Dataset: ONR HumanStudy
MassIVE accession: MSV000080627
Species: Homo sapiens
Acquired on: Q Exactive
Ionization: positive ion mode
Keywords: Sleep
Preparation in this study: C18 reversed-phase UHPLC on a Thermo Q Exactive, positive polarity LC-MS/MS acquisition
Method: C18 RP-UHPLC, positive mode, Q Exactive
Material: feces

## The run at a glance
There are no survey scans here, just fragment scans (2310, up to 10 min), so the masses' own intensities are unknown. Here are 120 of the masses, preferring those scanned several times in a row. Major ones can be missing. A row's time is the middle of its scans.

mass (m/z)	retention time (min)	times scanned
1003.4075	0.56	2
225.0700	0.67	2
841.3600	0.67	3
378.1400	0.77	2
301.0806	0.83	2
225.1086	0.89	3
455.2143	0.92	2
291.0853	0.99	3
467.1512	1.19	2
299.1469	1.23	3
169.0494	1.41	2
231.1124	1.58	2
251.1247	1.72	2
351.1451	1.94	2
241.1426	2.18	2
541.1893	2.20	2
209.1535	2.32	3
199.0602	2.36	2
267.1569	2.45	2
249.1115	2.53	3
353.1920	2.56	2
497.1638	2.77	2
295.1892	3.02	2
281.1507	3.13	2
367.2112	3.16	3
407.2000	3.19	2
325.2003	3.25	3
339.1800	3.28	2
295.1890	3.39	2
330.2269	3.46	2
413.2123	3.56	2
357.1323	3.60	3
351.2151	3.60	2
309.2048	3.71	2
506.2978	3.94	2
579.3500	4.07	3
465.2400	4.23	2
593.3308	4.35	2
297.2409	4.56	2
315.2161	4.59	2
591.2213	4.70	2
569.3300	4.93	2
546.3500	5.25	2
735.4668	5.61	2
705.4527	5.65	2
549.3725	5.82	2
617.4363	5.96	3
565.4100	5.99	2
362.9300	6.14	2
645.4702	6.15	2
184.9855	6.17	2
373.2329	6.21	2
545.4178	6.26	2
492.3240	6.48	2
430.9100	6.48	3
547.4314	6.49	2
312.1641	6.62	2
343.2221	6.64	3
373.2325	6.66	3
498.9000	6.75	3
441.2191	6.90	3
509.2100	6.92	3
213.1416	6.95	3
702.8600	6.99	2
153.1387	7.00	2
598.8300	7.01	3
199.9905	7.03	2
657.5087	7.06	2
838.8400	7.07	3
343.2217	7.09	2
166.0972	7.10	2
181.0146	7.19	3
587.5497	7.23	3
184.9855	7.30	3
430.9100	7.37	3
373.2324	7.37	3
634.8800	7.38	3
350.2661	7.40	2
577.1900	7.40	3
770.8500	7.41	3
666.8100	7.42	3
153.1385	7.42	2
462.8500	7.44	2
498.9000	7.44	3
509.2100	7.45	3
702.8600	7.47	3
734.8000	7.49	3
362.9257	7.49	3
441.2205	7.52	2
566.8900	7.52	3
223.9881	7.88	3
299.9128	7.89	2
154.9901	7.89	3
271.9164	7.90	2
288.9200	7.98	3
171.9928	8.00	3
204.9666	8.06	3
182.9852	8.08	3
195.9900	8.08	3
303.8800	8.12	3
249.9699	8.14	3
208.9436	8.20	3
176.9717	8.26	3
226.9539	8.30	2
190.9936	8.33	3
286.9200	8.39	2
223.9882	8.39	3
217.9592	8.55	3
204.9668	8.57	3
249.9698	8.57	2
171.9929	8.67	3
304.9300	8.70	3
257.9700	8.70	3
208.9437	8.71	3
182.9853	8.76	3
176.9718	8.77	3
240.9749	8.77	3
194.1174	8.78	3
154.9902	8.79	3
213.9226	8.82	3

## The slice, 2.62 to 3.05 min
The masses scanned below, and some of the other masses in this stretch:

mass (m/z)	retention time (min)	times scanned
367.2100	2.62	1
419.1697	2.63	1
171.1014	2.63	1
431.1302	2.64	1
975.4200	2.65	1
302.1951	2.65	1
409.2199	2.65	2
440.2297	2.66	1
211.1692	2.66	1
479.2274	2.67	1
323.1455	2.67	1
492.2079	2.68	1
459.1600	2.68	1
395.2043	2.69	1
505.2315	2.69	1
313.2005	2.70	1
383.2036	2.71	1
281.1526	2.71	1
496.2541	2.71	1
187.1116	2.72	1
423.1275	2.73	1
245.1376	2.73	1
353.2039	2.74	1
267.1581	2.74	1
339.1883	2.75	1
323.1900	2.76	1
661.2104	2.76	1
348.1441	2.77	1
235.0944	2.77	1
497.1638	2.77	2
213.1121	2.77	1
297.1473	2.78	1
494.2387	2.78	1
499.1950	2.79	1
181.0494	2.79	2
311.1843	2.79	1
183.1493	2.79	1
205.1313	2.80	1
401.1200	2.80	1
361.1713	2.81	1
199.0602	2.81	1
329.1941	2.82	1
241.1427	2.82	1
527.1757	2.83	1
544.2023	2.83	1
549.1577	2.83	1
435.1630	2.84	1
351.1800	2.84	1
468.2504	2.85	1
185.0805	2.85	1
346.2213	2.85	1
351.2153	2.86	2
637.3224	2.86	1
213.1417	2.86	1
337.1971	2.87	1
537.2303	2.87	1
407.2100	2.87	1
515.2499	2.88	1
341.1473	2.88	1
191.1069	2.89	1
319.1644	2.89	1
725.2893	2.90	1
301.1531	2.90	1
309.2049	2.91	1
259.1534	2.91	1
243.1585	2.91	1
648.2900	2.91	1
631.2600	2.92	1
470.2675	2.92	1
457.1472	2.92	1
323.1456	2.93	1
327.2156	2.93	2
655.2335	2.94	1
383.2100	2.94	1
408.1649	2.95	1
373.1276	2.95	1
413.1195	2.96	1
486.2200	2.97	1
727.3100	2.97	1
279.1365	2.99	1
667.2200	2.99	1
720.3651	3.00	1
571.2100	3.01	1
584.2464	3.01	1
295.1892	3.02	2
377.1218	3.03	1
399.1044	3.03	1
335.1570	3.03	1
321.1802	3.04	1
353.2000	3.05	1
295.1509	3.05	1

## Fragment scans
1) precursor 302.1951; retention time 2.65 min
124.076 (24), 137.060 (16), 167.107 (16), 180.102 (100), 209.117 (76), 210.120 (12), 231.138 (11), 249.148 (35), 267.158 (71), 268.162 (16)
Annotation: Ion formula C15H28NO5+; adduct and structure open. Confidence 0.99.
Fragment ions: m/z 267.158 C15H23O4+ (loss of H2O + NH3); m/z 249.148 C15H21O3+ (loss of 2 H2O + NH3); m/z 231.138 C15H19O2+; m/z 209.117 C12H17O3+; m/z 167.107 C10H15O2+; m/z 137.060 C8H9O2+

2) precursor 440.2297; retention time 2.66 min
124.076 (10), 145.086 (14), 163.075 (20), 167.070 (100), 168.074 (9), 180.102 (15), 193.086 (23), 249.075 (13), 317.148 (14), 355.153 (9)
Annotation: Ion formula probably C22H34NO8+. A better scan would help confirm this. Confidence 0.74.
Chance of each structure for C22H30O8 [M+NH4]+: 5,5'-Dimethoxysecoisolariciresinol, COc1cc(CC(CO)C(CO)Cc2cc(OC)c(O)c(OC)c2)cc(OC)c1O 0.33; other 0.67
Fragment ions: m/z 355.153 C21H23O5+; m/z 317.148 C14H23NO7+•; m/z 249.075 C13H13O5+; m/z 193.086 C11H13O3+; m/z 180.102 C10H14NO2+; m/z 167.070 C9H11O3+; m/z 163.075 C10H11O2+; m/z 145.086 C7H13O3+

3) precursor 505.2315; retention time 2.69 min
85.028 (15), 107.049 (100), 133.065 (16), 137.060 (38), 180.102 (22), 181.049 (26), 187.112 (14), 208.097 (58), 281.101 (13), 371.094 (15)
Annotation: Ion formula probably C21H37N4O8S+. This spectrum alone may not be enough to confirm it. Confidence 0.71.
Fragment ions: m/z 208.097 C11H14NO3+; m/z 187.112 C13H15O+; m/z 180.102 C10H14NO2+; m/z 137.060 C8H9O2+; m/z 133.065 C9H9O+; m/z 107.049 C7H7O+; m/z 85.028 C4H5O2+

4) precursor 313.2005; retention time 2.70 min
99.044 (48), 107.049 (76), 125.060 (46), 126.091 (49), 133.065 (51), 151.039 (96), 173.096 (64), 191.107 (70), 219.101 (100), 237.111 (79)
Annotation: Unknown.

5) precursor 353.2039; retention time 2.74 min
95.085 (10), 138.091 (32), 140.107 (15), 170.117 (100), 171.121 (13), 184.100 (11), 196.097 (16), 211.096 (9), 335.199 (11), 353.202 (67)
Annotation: Small ions: 95.085 C7H11+.

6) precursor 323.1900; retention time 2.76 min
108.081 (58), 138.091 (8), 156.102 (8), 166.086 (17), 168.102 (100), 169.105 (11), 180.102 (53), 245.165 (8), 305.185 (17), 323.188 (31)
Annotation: Small ions: 108.081 C7H10N+.

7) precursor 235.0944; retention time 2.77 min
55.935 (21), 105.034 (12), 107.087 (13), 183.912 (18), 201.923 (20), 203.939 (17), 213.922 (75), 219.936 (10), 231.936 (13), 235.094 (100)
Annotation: Small ions: 107.087 C8H11+.

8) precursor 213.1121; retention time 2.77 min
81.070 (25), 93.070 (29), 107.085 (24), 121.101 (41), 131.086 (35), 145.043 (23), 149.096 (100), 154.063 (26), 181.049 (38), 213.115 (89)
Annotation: Losses from the precursor: CH2O2 + H2O to 149.096, C5H8O4 to 81.070. Small ions: 121.101 C9H13+, 107.085 C8H11+, 93.070 C7H9+, 81.070 C6H9+.

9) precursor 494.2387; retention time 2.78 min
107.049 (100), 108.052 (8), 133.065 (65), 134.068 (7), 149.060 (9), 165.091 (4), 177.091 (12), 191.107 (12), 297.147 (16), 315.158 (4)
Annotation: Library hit: 1,7-bis(4-hydroxyphenyl)-5-[(2R,3R,4S,5S,6R)-3,4,5-trihydroxy-6-(hydroxymethyl)oxan-2-yl]oxyheptan-3-one; C25H32O9; [M+NH4]+; O=C(CCc1ccc(O)cc1)CC(CCc1ccc(O)cc1)OC1OC(CO)C(O)C(O)C1O. No standard was run, so an isomer is possible.
Fragment ions: m/z 315.158 C19H23O4+; m/z 297.147 C19H21O3+; m/z 191.107 C12H15O2+; m/z 177.091 C11H13O2+; m/z 165.091 C10H13O2+; m/z 149.060 C9H9O2+; m/z 133.065 C9H9O+; m/z 107.049 C7H7O+

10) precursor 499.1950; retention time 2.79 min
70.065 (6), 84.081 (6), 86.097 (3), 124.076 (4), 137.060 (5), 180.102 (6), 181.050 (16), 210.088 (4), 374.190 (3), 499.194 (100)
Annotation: Comes out with scan 9, and the two masses fit one molecule, C25H32O9, as [M+NH4]+ there and [M+Na]+ here. Going by this scan only: Small ions: 86.097 C5H12N+, 84.081 C5H10N+, 70.065 C4H8N+.

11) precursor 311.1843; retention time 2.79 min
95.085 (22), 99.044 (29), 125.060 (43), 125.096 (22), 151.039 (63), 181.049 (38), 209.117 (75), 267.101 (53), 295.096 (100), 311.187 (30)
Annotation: Ion formula probably C17H27O5+. Another ion of the same compound would help confirm this. Confidence 0.86.
Fragment ions: m/z 311.187 C17H27O5+ precursor; m/z 209.117 C12H17O3+; m/z 181.049 C9H9O4+; m/z 151.039 C8H7O3+; m/z 125.060 C7H9O2+; m/z 99.044 C5H7O2+; m/z 95.085 C7H11+

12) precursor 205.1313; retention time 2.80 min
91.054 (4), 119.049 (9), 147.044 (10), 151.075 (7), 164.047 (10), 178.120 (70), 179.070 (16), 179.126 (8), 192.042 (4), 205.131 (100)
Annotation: Ion formula probably C10H18N2NaO+. Confidence 0.85.
Fragment ions: m/z 205.131 C10H18N2NaO+ precursor; m/z 178.120 C9H17NNaO+ (loss of HCN); m/z 91.054 C7H7+

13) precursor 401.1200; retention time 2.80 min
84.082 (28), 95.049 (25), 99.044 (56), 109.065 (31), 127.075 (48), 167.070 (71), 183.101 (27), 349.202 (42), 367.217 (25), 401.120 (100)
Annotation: Small ions: 84.082 C5H10N+.

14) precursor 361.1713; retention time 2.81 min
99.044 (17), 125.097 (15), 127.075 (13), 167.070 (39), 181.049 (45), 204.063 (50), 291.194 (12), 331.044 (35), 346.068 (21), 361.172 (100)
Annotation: Unknown.

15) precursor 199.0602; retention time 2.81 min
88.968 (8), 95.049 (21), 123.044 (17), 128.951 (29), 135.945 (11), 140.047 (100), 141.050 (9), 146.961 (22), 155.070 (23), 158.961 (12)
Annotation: [M+H]+ of C9H10O5; a weak lead is Syringic acid, COc1cc(C(=O)O)cc(OC)c1O or something close to it. Confidence 0.55. Class: Benzene and substituted derivatives.
Chance of each structure for C9H10O5 [M+H]+: Syringic acid, COc1cc(C(=O)O)cc(OC)c1O 0.42; 3-Hydroxy-4,5-dimethoxybenzoic acid, COc1cc(C(=O)O)cc(O)c1OC 0.18; other 0.40
Fragment ions: m/z 155.070 C8H11O3+ (loss of CO2); m/z 140.047 C7H8O3+•; m/z 123.044 C7H7O2+ (loss of C2H4O3); m/z 95.049 C6H7O+

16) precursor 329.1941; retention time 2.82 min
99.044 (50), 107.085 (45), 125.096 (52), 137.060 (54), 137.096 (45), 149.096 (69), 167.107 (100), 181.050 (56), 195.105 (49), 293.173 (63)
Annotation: Losses from the precursor: 2 H2O to 293.173. Small ions: 107.085 C8H11+.

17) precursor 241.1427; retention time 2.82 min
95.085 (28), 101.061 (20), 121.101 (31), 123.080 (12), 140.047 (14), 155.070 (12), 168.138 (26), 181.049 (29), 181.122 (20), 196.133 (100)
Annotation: Ion formula probably C13H21O4+. Confidence 0.87.
Chance of each structure for C13H20O4 [M+H]+: bis(prop-2-enyl) heptanedioate, C=CCOC(=O)CCCCCC(=O)OCC=C 0.04; C#CCOC(=O)CCCCCCCCC(=O)O (in silico) 0.03; 9-acetyloxynona-2,7-dienyl acetate, CC(=O)OCC=CCCCC=CCOC(C)=O 0.03; other 0.90
Fragment ions: m/z 181.122 C11H17O2+ (loss of C2H4O2); m/z 155.070 C8H11O3+ (loss of C5H10O); m/z 140.047 C7H8O3+•; m/z 123.080 C8H11O+; m/z 121.101 C9H13+; m/z 101.061 C5H9O2+; m/z 95.085 C7H11+

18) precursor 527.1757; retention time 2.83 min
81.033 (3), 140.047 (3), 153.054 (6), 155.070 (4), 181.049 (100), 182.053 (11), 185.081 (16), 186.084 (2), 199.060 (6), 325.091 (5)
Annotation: [M+H]+ of C24H30O13; a weak lead is COc1cc(C(=O)OCC2OC(Oc3cc(OC)c(OC)c(OC)c3)C(O)C(O)C2O)cc(OC)c1O or something close to it. Confidence 0.53. Class: Tannins.
Chance of each structure for C24H30O13 [M+H]+: COc1cc(C(=O)OCC2OC(Oc3cc(OC)c(OC)c(OC)c3)C(O)C(O)C2O)cc(OC)c1O 0.12; COc1cc(OC)c(OC2OC(COC(=O)c3cc(OC)c(O)c(OC)c3)C(O)C(O)C2O)c(OC)c1 (in silico) 0.04; other 0.84
Fragment ions: m/z 325.091 C15H17O8+; m/z 199.060 C9H11O5+; m/z 185.081 C9H13O4+; m/z 181.049 C9H9O4+; m/z 155.070 C8H11O3+; m/z 153.054 C8H9O3+

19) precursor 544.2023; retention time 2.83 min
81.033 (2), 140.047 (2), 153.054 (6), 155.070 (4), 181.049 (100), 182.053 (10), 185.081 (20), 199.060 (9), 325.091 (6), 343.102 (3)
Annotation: Elutes with scan 18, and together they fit one molecule, C24H30O13, as [M+H]+ there and [M+NH4]+ here. [M+NH4]+ of C24H30O13; a weak lead is COc1cc(C(=O)OCC2OC(Oc3cc(OC)c(OC)c(OC)c3)C(O)C(O)C2O)cc(OC)c1O or something close to it. Confidence 0.53.
Chance of each structure for C24H30O13 [M+NH4]+: COc1cc(C(=O)OCC2OC(Oc3cc(OC)c(OC)c(OC)c3)C(O)C(O)C2O)cc(OC)c1O 0.38; other 0.62
Fragment ions: m/z 325.091 C15H17O8+; m/z 199.060 C9H11O5+; m/z 185.081 C9H13O4+; m/z 181.049 C9H9O4+; m/z 155.070 C8H11O3+; m/z 153.054 C8H9O3+

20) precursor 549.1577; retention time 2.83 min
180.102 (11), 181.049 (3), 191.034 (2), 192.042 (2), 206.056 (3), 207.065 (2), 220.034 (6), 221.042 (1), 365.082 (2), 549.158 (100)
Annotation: Appears at about the same time as scan 18, and together they fit one molecule, C24H30O13, as [M+H]+ there and [M+Na]+ here. That would make the ion C24H30NaO13+.
Chance of each structure for C24H30O13 [M+Na]+: COc1cc(C(=O)OCC2OC(Oc3cc(OC)c(OC)c(OC)c3)C(O)C(O)C2O)cc(OC)c1O 0.27; other 0.73
Fragment ions: m/z 549.158 C24H30NaO13+ precursor; m/z 365.082 C15H18NaO9+; m/z 221.042 C9H10NaO5+; m/z 220.034 C9H9NaO5+•; m/z 207.065 C11H11O4+; m/z 206.056 C9H11NaO4+•; m/z 192.042 C10H8O4+•; m/z 191.034 C10H7O4+; m/z 181.049 C9H9O4+

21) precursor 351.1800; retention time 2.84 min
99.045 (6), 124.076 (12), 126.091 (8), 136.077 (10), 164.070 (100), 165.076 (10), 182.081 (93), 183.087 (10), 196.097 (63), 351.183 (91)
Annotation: Small ions: 99.045 C5H7O2+.

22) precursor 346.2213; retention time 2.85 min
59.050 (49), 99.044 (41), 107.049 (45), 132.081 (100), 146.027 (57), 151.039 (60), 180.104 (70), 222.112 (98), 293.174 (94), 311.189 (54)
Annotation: Ion formula probably C17H32NO6+. A better scan would help confirm this. Confidence 0.76.
Fragment ions: m/z 293.174 C17H25O4+ (loss of 2 H2O + NH3); m/z 151.039 C8H7O3+; m/z 107.049 C7H7O+; m/z 99.044 C5H7O2+; m/z 59.050 C3H7O+

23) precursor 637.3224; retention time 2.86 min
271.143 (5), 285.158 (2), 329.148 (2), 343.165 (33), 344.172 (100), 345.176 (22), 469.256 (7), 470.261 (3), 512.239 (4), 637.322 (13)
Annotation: Likely formula C17H22N2O4 ([2M+H]+, ion C34H45N4O8+). Another ion of the same compound would help confirm this. Confidence 0.76.
Fragment ions: m/z 637.322 C34H45N4O8+ precursor; m/z 344.172 C16H26NO7+; m/z 343.165 C19H23N2O4+; m/z 271.143 C16H19N2O2+

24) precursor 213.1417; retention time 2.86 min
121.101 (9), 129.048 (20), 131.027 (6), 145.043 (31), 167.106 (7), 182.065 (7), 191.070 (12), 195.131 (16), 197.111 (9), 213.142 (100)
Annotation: Losses from the precursor: H2O to 195.131. Small ions: 121.101 C9H13+.

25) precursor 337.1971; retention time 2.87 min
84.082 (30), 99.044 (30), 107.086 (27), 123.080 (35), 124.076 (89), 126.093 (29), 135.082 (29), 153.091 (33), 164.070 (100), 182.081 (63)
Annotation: Small ions: 107.086 C8H11+, 84.082 C5H10N+.

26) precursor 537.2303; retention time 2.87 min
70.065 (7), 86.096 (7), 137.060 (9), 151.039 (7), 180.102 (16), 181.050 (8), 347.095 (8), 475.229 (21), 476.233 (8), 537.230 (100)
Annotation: Small ions: 86.096 C5H12N+, 70.065 C4H8N+.

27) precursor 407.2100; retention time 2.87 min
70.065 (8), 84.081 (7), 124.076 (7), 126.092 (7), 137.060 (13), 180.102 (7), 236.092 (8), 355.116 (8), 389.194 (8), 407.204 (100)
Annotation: Small ions: 126.092 C7H12NO+, 84.081 C5H10N+, 70.065 C4H8N+.

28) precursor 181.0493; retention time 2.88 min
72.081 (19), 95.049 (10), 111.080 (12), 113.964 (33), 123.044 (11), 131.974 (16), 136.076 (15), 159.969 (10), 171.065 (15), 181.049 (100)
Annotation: Ion formula C9H9O4+; adduct and structure open. Much of the strong signal is not assigned to this ion.

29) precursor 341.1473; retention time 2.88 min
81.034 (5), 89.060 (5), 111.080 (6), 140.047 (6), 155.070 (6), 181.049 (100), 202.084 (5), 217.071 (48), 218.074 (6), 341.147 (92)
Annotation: Likely formula C17H22N2O4 ([M+Na]+, ion C17H22N2NaO4+). Another ion of the same compound would help confirm this. Confidence 0.89.
Fragment ions: m/z 341.147 C17H22N2NaO4+ precursor; m/z 217.071 C10H12NNaO3+•; m/z 202.084 C10H13NNaO2+; m/z 181.049 C9H9O4+; m/z 155.070 C8H11O3+; m/z 140.047 C8H7NNa+; m/z 111.080 C7H11O+; m/z 81.034 C5H5O+

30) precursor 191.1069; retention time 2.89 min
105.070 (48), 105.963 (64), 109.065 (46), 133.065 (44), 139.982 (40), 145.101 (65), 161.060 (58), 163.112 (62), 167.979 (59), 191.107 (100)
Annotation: Ion formula probably C12H15O2+. Confidence 0.78.
Fragment ions: m/z 191.107 C12H15O2+ precursor; m/z 163.112 C11H15O+ (loss of CO); m/z 161.060 C10H9O2+ (loss of C2H6); m/z 145.101 C11H13+ (loss of CH2O2); m/z 133.065 C9H9O+ (loss of C3H6O); m/z 109.065 C7H9O+ (loss of C5H6O); m/z 105.070 C8H9+ (loss of C4H6O2)

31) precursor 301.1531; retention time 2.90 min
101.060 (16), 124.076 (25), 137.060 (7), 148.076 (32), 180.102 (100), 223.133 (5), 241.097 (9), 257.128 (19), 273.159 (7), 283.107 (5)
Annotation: Likely formula C17H20N2O3 ([M+H]+, ion C17H21N2O3+). Confidence 0.71.
Fragment ions: m/z 273.159 C16H21N2O2+ (loss of CO); m/z 257.128 C15H17N2O2+ (loss of C2H4O); m/z 241.097 C14H13N2O2+ (loss of C3H8O); m/z 223.133 C13H19O3+ (loss of C4H2N2); m/z 180.102 C10H14NO2+; m/z 148.076 C9H10NO+; m/z 137.060 C8H9O2+; m/z 124.076 C7H10NO+; m/z 101.060 C5H9O2+

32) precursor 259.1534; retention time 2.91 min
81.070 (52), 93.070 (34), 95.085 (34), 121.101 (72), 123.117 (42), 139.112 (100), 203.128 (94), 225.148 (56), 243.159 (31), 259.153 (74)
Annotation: Likely formula C13H22O5 ([M+H]+, ion C13H23O5+). A better scan would help confirm this. Confidence 0.88.
Fragment ions: m/z 259.153 C13H23O5+ precursor; m/z 203.128 C10H19O4+ (loss of C3H4O); m/z 139.112 C9H15O+; m/z 123.117 C9H15+; m/z 121.101 C9H13+; m/z 95.085 C7H11+; m/z 93.070 C7H9+; m/z 81.070 C6H9+

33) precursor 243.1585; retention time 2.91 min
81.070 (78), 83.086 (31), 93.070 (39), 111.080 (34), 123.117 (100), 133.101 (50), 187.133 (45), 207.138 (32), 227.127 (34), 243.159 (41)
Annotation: Likely formula C13H22O4 ([M+H]+, ion C13H23O4+). Confidence 0.84.
Chance of each structure for C13H22O4 [M+H]+: O=C(CCCCCCCC1CO1)OCC1CO1 (in silico) 0.13; other 0.87
Fragment ions: m/z 243.159 C13H23O4+ precursor; m/z 227.127 C12H19O4+ (loss of CH4); m/z 207.138 C13H19O2+ (loss of 2 H2O); m/z 187.133 C10H19O3+ (loss of C3H4O); m/z 133.101 C10H13+; m/z 123.117 C9H15+; m/z 111.080 C7H11O+; m/z 93.070 C7H9+; m/z 83.086 C6H11+; m/z 81.070 C6H9+

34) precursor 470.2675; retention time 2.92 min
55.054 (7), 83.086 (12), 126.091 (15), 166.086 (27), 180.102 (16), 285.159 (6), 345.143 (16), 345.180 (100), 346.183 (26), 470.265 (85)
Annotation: Small ions: 83.086 C6H11+, 55.054 C4H7+.

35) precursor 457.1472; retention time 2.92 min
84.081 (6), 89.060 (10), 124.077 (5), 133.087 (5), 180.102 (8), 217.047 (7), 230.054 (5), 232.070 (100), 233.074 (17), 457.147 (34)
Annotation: Likely formula C22H26O9 ([M+Na]+, ion C22H26NaO9+). A better scan would help confirm this. Confidence 0.82.
Chance of each structure for C22H26O9 [M+Na]+: COc1cc(C(=O)C(CO)Oc2c(OC)cc(C=CCO)cc2OC)cc(OC)c1O (in silico) 0.10; COc1cc(C(O)C(CO)Oc2c(OC)cc(C=CCO)cc2OC)cc2c1OCO2 (in silico) 0.04; other 0.86
Fragment ions: m/z 457.147 C22H26NaO9+ precursor; m/z 232.070 C11H13NaO4+•; m/z 217.047 C10H10NaO4+; m/z 89.060 C4H9O2+

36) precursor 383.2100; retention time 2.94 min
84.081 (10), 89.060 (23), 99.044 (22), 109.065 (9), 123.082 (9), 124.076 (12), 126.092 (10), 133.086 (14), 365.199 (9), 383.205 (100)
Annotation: Losses from the precursor: H2O to 365.199. Small ions: 89.060 C4H9O2+, 84.081 C5H10N+.

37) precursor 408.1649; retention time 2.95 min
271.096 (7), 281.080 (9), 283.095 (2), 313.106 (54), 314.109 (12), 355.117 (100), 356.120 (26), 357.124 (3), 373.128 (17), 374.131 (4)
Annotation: Tentatively COc1cc(CCC(=O)O)cc(-c2cc(CCC(=O)O)cc(OC)c2O)c1O (C20H22O8, [M+NH4]+). Confidence 0.64.
Chance of each structure for C20H22O8 [M+NH4]+: COc1cc(CCC(=O)O)cc(-c2cc(CCC(=O)O)cc(OC)c2O)c1O 0.64; other 0.36
Fragment ions: m/z 373.128 C20H21O7+ (loss of H2O + NH3); m/z 355.117 C20H19O6+ (loss of 2 H2O + NH3); m/z 313.106 C18H17O5+; m/z 281.080 C17H13O4+; m/z 271.096 C16H15O4+

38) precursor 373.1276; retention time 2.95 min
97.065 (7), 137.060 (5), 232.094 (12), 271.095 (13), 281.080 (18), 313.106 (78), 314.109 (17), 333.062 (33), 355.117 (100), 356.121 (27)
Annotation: Comes out with scan 37, and the two masses fit one molecule, C20H22O8, as [M+NH4]+ there and [M+H-H2O]+ here. That would make the ion C20H21O7+.
Fragment ions: m/z 355.117 C20H19O6+ (loss of H2O); m/z 313.106 C18H17O5+ (loss of C2H4O2); m/z 281.080 C17H13O4+ (loss of C3H8O3); m/z 271.095 C16H15O4+; m/z 137.060 C8H9O2+; m/z 97.065 C6H9O+

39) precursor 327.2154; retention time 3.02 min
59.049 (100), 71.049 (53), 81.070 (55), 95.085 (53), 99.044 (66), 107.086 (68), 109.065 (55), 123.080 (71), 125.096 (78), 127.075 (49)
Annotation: Likely formula C18H30O5 ([M+H]+, ion C18H31O5+). Confidence 0.81.
Fragment ions: m/z 127.075 C7H11O2+; m/z 123.080 C8H11O+; m/z 109.065 C7H9O+; m/z 107.086 C8H11+; m/z 99.044 C5H7O2+; m/z 95.085 C7H11+; m/z 81.070 C6H9+; m/z 71.049 C4H7O+; m/z 59.049 C3H7O+

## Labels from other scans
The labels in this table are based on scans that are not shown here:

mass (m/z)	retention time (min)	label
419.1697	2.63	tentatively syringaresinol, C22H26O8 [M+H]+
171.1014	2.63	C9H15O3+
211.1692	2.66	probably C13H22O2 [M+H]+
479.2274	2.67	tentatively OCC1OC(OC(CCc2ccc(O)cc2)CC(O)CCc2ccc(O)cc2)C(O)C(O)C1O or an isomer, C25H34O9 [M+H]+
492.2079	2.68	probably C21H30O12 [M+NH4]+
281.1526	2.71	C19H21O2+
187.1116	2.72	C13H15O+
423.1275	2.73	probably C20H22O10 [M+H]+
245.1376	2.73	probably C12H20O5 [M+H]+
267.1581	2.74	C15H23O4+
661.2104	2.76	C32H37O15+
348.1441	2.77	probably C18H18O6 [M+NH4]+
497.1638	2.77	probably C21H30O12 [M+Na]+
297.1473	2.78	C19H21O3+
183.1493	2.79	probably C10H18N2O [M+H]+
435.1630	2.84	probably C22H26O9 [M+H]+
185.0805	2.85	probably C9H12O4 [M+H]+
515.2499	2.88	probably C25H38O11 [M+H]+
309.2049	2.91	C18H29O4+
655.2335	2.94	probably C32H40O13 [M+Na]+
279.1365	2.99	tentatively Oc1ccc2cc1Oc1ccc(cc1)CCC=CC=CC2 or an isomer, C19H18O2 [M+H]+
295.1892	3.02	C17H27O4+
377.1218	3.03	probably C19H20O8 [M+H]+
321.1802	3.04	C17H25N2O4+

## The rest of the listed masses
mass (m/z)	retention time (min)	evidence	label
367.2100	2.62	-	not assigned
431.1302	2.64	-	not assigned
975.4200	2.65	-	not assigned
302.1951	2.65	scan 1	C15H28NO5+
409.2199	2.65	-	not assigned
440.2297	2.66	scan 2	tentatively C22H34NO8+
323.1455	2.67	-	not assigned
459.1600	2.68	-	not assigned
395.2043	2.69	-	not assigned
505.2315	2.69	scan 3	tentatively C21H37N4O8S+
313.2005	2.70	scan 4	not assigned
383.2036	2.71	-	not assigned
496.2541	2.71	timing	probably [M+NH4]+ of the molecule that gives 479.2274 (C25H34O9)
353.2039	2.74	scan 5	not assigned
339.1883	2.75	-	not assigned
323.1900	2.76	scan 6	not assigned
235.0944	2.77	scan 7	not assigned
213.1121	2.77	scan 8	not assigned
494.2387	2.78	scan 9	putatively 1,7-bis(4-hydroxyphenyl)-5-[(2R,3R,4S,5S,6R)-3,4,5-trihydroxy-6-(hydroxymethyl)oxan-2-yl]oxyheptan-3-one or an isomer, C25H32O9 [M+NH4]+
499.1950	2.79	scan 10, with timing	probably [M+Na]+ of the molecule that gives 494.2387 (C25H32O9)
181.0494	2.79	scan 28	probably C9H9O4+ (the spectrum may be mixed)
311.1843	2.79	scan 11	tentatively C17H27O5+
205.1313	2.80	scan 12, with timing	probably [M+Na]+ of the molecule that gives 183.1493 (C10H18N2O)
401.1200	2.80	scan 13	not assigned
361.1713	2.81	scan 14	not assigned
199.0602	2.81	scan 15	tentatively Syringic acid or an isomer, C9H10O5 [M+H]+
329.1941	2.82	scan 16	not assigned
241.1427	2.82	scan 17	tentatively C13H21O4+
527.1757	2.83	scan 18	tentatively COc1cc(C(=O)OCC2OC(Oc3cc(OC)c(OC)c(OC)c3)C(O)C(O)C2O)cc(OC)c1O or an isomer, C24H30O13 [M+H]+
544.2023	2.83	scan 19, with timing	probably [M+NH4]+ of the molecule that gives 527.1757 (C24H30O13)
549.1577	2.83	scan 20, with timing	probably [M+Na]+ of the molecule that gives 527.1757 (C24H30O13)
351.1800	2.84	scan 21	not assigned
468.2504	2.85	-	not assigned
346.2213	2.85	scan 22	tentatively C17H32NO6+
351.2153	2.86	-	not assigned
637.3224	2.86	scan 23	probably C17H22N2O4 [2M+H]+
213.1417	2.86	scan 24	not assigned
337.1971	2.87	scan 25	not assigned
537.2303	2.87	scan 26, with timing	probably [M+Na]+ of the molecule that gives 515.2499 (C25H38O11)
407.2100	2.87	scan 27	not assigned
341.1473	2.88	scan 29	probably C17H22N2O4 [M+Na]+
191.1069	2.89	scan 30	tentatively C12H15O2+
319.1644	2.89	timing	probably [M+H]+ of the molecule that gives 341.1473 (C17H22N2O4)
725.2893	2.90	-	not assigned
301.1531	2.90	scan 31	probably C17H20N2O3 [M+H]+
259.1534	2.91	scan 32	probably C13H22O5 [M+H]+
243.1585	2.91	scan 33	probably C13H22O4 [M+H]+
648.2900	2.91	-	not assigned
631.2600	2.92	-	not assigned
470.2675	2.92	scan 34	not assigned
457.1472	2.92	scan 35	probably C22H26O9 [M+Na]+
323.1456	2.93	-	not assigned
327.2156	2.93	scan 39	probably C18H30O5 [M+H]+
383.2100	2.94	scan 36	not assigned
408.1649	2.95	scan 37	tentatively COc1cc(CCC(=O)O)cc(-c2cc(CCC(=O)O)cc(OC)c2O)c1O, C20H22O8 [M+NH4]+
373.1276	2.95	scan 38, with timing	probably [M+H-H2O]+ of the molecule that gives 408.1649 (C20H22O8)
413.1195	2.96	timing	probably [M+Na]+ of the molecule that gives 408.1649 (C20H22O8)
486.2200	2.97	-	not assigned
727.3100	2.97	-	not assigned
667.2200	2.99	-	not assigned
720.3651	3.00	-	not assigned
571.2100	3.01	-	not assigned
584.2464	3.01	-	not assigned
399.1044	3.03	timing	probably [M+Na]+ of the molecule that gives 377.1218 (C19H20O8)
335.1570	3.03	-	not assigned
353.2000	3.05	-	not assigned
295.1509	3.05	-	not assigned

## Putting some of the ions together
- At 2.67 min, 2 masses probably come from one molecule, tentatively OCC1OC(OC(CCc2ccc(O)cc2)CC(O)CCc2ccc(O)cc2)C(O)C(O)C1O or an isomer (C25H34O9): 479.2274 [M+H]+ and 496.2541 [M+NH4]+.
- At 2.78 min, 2 masses probably come from one molecule, putatively 1,7-bis(4-hydroxyphenyl)-5-[(2R,3R,4S,5S,6R)-3,4,5-trihydroxy-6-(hydroxymethyl)oxan-2-yl]oxyheptan-3-one or an isomer (C25H32O9): 494.2387 [M+NH4]+ and 499.1950 [M+Na]+.
- At 2.79 min, 2 masses probably come from one molecule, C10H18N2O: 183.1493 [M+H]+ and 205.1313 [M+Na]+.
- At 2.83 min, 3 masses probably come from one molecule, tentatively COc1cc(C(=O)OCC2OC(Oc3cc(OC)c(OC)c(OC)c3)C(O)C(O)C2O)cc(OC)c1O or an isomer (C24H30O13): 527.1757 [M+H]+, 549.1577 [M+Na]+ and 544.2023 [M+NH4]+.
- At 2.88 min, 2 masses probably come from one molecule, C25H38O11: 515.2499 [M+H]+ and 537.2303 [M+Na]+.
- At 2.88 min, 2 masses probably come from one molecule, C17H22N2O4: 341.1473 [M+Na]+ and 319.1644 [M+H]+.
- At 2.95 min, 3 masses probably come from one molecule, tentatively COc1cc(CCC(=O)O)cc(-c2cc(CCC(=O)O)cc(OC)c2O)c1O (C20H22O8): 408.1649 [M+NH4]+, 413.1195 [M+Na]+ and 373.1276 [M+H-H2O]+.
- At 3.03 min, 2 masses probably come from one molecule, C19H20O8: 377.1218 [M+H]+ and 399.1044 [M+Na]+.